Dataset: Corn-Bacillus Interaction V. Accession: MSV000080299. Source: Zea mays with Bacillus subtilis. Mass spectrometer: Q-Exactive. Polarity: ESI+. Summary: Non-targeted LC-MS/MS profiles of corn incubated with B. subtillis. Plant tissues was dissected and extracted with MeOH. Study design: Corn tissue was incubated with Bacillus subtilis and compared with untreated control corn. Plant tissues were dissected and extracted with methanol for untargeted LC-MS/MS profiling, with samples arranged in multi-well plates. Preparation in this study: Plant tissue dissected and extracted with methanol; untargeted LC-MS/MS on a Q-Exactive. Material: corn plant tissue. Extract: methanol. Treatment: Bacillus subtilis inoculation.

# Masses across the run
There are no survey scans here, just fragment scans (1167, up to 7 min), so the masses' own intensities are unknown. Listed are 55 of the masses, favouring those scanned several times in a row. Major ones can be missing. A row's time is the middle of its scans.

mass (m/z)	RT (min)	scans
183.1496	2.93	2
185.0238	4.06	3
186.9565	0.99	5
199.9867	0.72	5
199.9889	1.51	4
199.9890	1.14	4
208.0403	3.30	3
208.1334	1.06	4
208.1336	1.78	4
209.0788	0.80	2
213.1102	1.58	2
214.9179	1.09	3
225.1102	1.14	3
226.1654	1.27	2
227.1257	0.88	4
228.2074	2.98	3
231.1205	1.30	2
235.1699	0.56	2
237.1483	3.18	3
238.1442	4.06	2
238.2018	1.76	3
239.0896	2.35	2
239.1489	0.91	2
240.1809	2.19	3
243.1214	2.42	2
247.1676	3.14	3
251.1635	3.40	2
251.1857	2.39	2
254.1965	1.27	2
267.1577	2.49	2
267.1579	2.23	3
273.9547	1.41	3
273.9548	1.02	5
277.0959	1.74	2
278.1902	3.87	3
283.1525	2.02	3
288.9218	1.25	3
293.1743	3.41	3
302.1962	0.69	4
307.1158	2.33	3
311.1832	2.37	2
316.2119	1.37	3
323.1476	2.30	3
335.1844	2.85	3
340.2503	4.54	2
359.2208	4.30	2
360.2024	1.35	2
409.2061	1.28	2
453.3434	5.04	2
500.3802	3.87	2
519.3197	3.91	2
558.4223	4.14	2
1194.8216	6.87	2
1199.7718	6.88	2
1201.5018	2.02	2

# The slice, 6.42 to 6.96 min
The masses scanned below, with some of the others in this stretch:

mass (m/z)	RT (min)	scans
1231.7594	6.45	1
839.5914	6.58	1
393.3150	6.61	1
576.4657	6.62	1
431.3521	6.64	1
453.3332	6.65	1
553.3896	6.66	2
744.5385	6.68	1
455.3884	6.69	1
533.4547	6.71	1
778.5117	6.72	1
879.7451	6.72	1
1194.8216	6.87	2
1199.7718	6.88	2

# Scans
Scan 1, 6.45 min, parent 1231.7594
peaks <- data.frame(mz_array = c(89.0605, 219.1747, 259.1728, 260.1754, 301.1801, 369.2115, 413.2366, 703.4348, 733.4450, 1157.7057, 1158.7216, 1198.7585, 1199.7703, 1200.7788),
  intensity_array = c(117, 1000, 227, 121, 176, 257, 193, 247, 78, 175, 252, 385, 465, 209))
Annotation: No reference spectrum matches. No formula scored well. Low-mass fragments fit 89.0605 C4H9O2+.

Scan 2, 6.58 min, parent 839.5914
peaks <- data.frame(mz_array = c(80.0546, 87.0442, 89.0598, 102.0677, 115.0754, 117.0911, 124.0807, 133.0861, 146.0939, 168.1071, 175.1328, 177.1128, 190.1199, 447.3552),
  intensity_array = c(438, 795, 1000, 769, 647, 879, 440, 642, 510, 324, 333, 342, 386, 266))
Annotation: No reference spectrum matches. No formula scored well. Low-mass fragments fit 89.0598 C4H9O2+, 87.0442 C4H7O2+. Commonly read as 89.0598 (polyethylene glycol unit), though other structures fit.

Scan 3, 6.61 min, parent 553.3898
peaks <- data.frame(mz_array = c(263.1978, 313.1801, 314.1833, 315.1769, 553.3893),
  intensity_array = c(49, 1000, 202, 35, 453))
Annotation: Ion C30H58NaO5S+, likely [M+Na]+ of C30H58O5S; structure open.
Peak assignments:
263.1978 C15H28NaO2+
313.1801 C15H30NaO3S+
553.3893 C30H58NaO5S+ (precursor)
Ranked candidates for C30H58O5S [M+Na]+:
Didodecyl 3,3'-sulphinylbispropionate, CCCCCCCCCCCCOC(=O)CC[S+]([O-])CCC(=O)OCCCCCCCCCCCC (0.37)
something else (0.63)

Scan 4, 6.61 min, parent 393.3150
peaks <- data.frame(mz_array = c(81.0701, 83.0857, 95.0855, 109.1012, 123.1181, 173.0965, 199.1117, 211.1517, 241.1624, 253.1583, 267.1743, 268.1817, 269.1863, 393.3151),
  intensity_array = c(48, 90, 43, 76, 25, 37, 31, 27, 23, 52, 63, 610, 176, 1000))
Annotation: [M+H]+ of C28H40O; best candidate, uncertain: Ergosta-4,6,8(14),22-tetraen-3-one, CC(C)C(C)C=CC(C)C1CCC2=C3C=CC4=CC(=O)CCC4(C)C3CCC21C.
Peak assignments:
81.0701 C6H9+
83.0857 C6H11+
95.0855 C7H11+
109.1012 C8H13+
123.1181 C9H15+
173.0965 C12H13O+
199.1117 C14H15O+
253.1583 C18H21O+
267.1743 C19H23O+
268.1817 C19H24O+•
393.3151 C28H41O+ (precursor)
Ranked candidates for C28H40O [M+H]+:
Ergosta-4,6,8(14),22-tetraen-3-one, CC(C)C(C)C=CC(C)C1CCC2=C3C=CC4=CC(=O)CCC4(C)C3CCC21C (0.53)
something else (0.47)

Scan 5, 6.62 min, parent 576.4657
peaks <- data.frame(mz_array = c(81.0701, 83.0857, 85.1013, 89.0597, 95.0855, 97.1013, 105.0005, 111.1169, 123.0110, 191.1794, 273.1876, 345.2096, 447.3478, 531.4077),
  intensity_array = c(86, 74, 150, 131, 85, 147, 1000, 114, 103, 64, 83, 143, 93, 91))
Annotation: Ion C32H66NO5S+, likely [M+NH4]+ of C32H62O5S; structure open.
Peak assignments:
81.0701 C6H9+
83.0857 C6H11+
85.1013 C6H13+
95.0855 C7H11+
97.1013 C7H13+
105.0005 C3H5O2S+
111.1169 C8H15+
123.0110 C3H7O3S+
191.1794 C14H23+
273.1876 C15H29O2S+
447.3478 C25H51O4S+
531.4077 C30H59O5S+
Ranked candidates for C32H62O5S [M+NH4]+:
CCCCCCCCCCCCCCOC(=O)CCS(=O)CCC(=O)OCCCCCCCCCCCC (in silico) (0.19)
something else (0.81)

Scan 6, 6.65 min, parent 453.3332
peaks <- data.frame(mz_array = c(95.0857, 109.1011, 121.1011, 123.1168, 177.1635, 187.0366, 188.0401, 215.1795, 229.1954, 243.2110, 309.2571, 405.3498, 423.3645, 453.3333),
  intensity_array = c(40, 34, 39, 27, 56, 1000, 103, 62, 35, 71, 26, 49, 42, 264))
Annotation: Best ion formula, uncertain: C28H46NaO3+.
Peak assignments:
95.0857 C7H11+
177.1635 C13H21+
187.0366 C9H8NaO3+
215.1795 C16H23+
243.2110 C18H27+
453.3333 C28H46NaO3+ (precursor)
Ranked candidates for C28H46O3 [M+Na]+:
Cc1cc(O)c(C=O)c2c1OC(C)(CCCC(C)CCCC(C)CCCC(C)C)CC2 (0.18)
CC1=C(C)C2=C(CCC(C)(CCCC(C)CCCC(C)CCCC(C)C)O2)C(=O)C1=O (0.10)
Cc1c(O)cc2c(c1C=O)OC(C)(CCCC(C)CCCC(C)CCCC(C)C)CC2 (0.07)
CC(=CCC1=C(O)C(C)=C(C)C(=O)C1=O)CCCC(C)CCCC(C)CCCC(C)C (0.06)
CC(=O)c1c(O)ccc2c1OC(C)(CCCC(C)CCCC(C)CCCC(C)C)CC2 (0.05)
something else (0.54)

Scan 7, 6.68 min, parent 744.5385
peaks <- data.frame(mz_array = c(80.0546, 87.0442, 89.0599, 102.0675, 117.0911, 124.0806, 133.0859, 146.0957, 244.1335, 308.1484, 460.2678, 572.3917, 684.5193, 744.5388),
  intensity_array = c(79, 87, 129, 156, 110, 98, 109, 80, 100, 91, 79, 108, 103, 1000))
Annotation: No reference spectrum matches. No formula scored well. Neutral losses: C2H4O2 to 684.5193. Low-mass fragments fit 89.0599 C4H9O2+, 87.0442 C4H7O2+. Commonly read as 89.0599 (polyethylene glycol unit), though other structures fit.

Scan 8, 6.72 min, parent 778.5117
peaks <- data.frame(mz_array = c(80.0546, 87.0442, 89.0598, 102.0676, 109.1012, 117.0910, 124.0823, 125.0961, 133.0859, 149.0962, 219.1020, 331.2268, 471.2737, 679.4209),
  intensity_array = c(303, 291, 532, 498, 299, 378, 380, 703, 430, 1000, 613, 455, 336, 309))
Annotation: Best ion formula, uncertain: C43H72NO11+. A better scan would help confirm this.
Peak assignments:
87.0442 C4H7O2+
109.1012 C8H13+
117.0910 C6H13O2+
125.0961 C8H13O+
149.0962 C10H13O+
219.1020 C13H15O3+
331.2268 C21H31O3+
471.2737 C28H39O6+
679.4209 C41H59O8+

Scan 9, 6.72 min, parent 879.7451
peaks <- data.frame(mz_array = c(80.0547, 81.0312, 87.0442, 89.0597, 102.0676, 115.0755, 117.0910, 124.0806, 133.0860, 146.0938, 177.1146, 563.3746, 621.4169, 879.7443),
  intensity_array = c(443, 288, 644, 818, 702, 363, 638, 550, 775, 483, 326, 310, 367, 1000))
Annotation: Best ion formula, uncertain: C57H99O6+.
Peak assignments:
87.0442 C4H7O2+
115.0755 C6H11O2+
117.0910 C6H13O2+
879.7443 C57H99O6+ (precursor)

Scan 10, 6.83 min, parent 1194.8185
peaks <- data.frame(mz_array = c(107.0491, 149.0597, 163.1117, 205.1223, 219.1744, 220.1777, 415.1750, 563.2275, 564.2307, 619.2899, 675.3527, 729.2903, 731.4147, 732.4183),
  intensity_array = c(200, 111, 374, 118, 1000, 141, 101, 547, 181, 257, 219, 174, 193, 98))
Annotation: Likely Antioxidant 1010, CC(C)(C)c1cc(CCC(=O)OCC(COC(=O)CCc2cc(C(C)(C)C)c(O)c(C(C)(C)C)c2)(COC(=O)CCc2cc(C(C)(C)C)c(O)c(C(C)(C)C)c2)COC(=O)CCc2cc(C(C)(C)C)c(O)c(C(C)(C)C)c2)cc(C(C)(C)C)c1O (C73H108O12, [M+NH4]+).
Peak assignments:
107.0491 C7H7O+ hydroxybenzyl
149.0597 C9H9O2+
163.1117 C11H15O+
205.1223 C13H17O2+
219.1744 C15H23O+ (piece *Cc1cc(C(C)(C)C)c(O)c(C(C)(C)C)c1)
415.1750 C23H27O7+
675.3527 C40H51O9+
729.2903 C41H45O12+
731.4147 C44H59O9+
Ranked candidates for C73H108O12 [M+NH4]+:
Antioxidant 1010, CC(C)(C)c1cc(CCC(=O)OCC(COC(=O)CCc2cc(C(C)(C)C)c(O)c(C(C)(C)C)c2)(COC(=O)CCc2cc(C(C)(C)C)c(O)c(C(C)(C)C)c2)COC(=O)CCc2cc(C(C)(C)C)c(O)c(C(C)(C)C)c2)cc(C(C)(C)C)c1O (0.84)
something else (0.16)

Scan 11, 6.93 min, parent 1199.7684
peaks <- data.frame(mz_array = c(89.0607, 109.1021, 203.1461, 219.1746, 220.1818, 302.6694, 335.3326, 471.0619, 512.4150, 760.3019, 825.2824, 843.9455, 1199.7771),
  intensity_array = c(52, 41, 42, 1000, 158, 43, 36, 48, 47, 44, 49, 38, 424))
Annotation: Comes out with scan 10, and together they fit one molecule, C73H108O12, as [M+NH4]+ there and [M+Na]+ here. Antioxidant 1010, CC(C)(C)c1cc(CCC(=O)OCC(COC(=O)CCc2cc(C(C)(C)C)c(O)c(C(C)(C)C)c2)(COC(=O)CCc2cc(C(C)(C)C)c(O)c(C(C)(C)C)c2)COC(=O)CCc2cc(C(C)(C)C)c(O)c(C(C)(C)C)c2)cc(C(C)(C)C)c1O; C73H108O12, [M+Na]+. No standard was run.
Peak assignments:
109.1021 C8H13+
219.1746 C15H23O+ (piece *Cc1cc(C(C)(C)C)c(O)c(C(C)(C)C)c1)
220.1818 C15H24O+•
1199.7771 C73H108NaO12+ (precursor)
Ranked candidates for C73H108O12 [M+Na]+:
Antioxidant 1010, CC(C)(C)c1cc(CCC(=O)OCC(COC(=O)CCc2cc(C(C)(C)C)c(O)c(C(C)(C)C)c2)(COC(=O)CCc2cc(C(C)(C)C)c(O)c(C(C)(C)C)c2)COC(=O)CCc2cc(C(C)(C)C)c(O)c(C(C)(C)C)c2)cc(C(C)(C)C)c1O (0.93)
something else (0.07)

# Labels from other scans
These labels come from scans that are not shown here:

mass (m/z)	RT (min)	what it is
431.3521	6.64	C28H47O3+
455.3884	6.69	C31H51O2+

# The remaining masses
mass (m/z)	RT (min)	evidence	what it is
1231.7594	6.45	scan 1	not assigned
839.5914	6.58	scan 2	not assigned
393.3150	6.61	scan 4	tentatively Ergosta-4,6,8(14),22-tetraen-3-one, C28H40O [M+H]+
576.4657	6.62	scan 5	probably C32H62O5S [M+NH4]+
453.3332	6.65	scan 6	tentatively C28H46NaO3+
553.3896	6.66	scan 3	probably C30H58O5S [M+Na]+
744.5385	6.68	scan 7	not assigned
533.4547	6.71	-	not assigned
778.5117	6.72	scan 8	tentatively C43H72NO11+
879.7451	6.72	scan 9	tentatively C57H99O6+
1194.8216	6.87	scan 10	likely Antioxidant 1010, C73H108O12 [M+NH4]+, usually a lab contaminant
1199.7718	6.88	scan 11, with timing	probably [M+Na]+ of the molecule that gives 1194.8216 (likely Antioxidant 1010), usually a lab contaminant

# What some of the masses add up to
- At 6.87 min, 2 masses probably come from one molecule, likely Antioxidant 1010 (C73H108O12), usually a lab contaminant: 1194.8216 [M+NH4]+ and 1199.7718 [M+Na]+.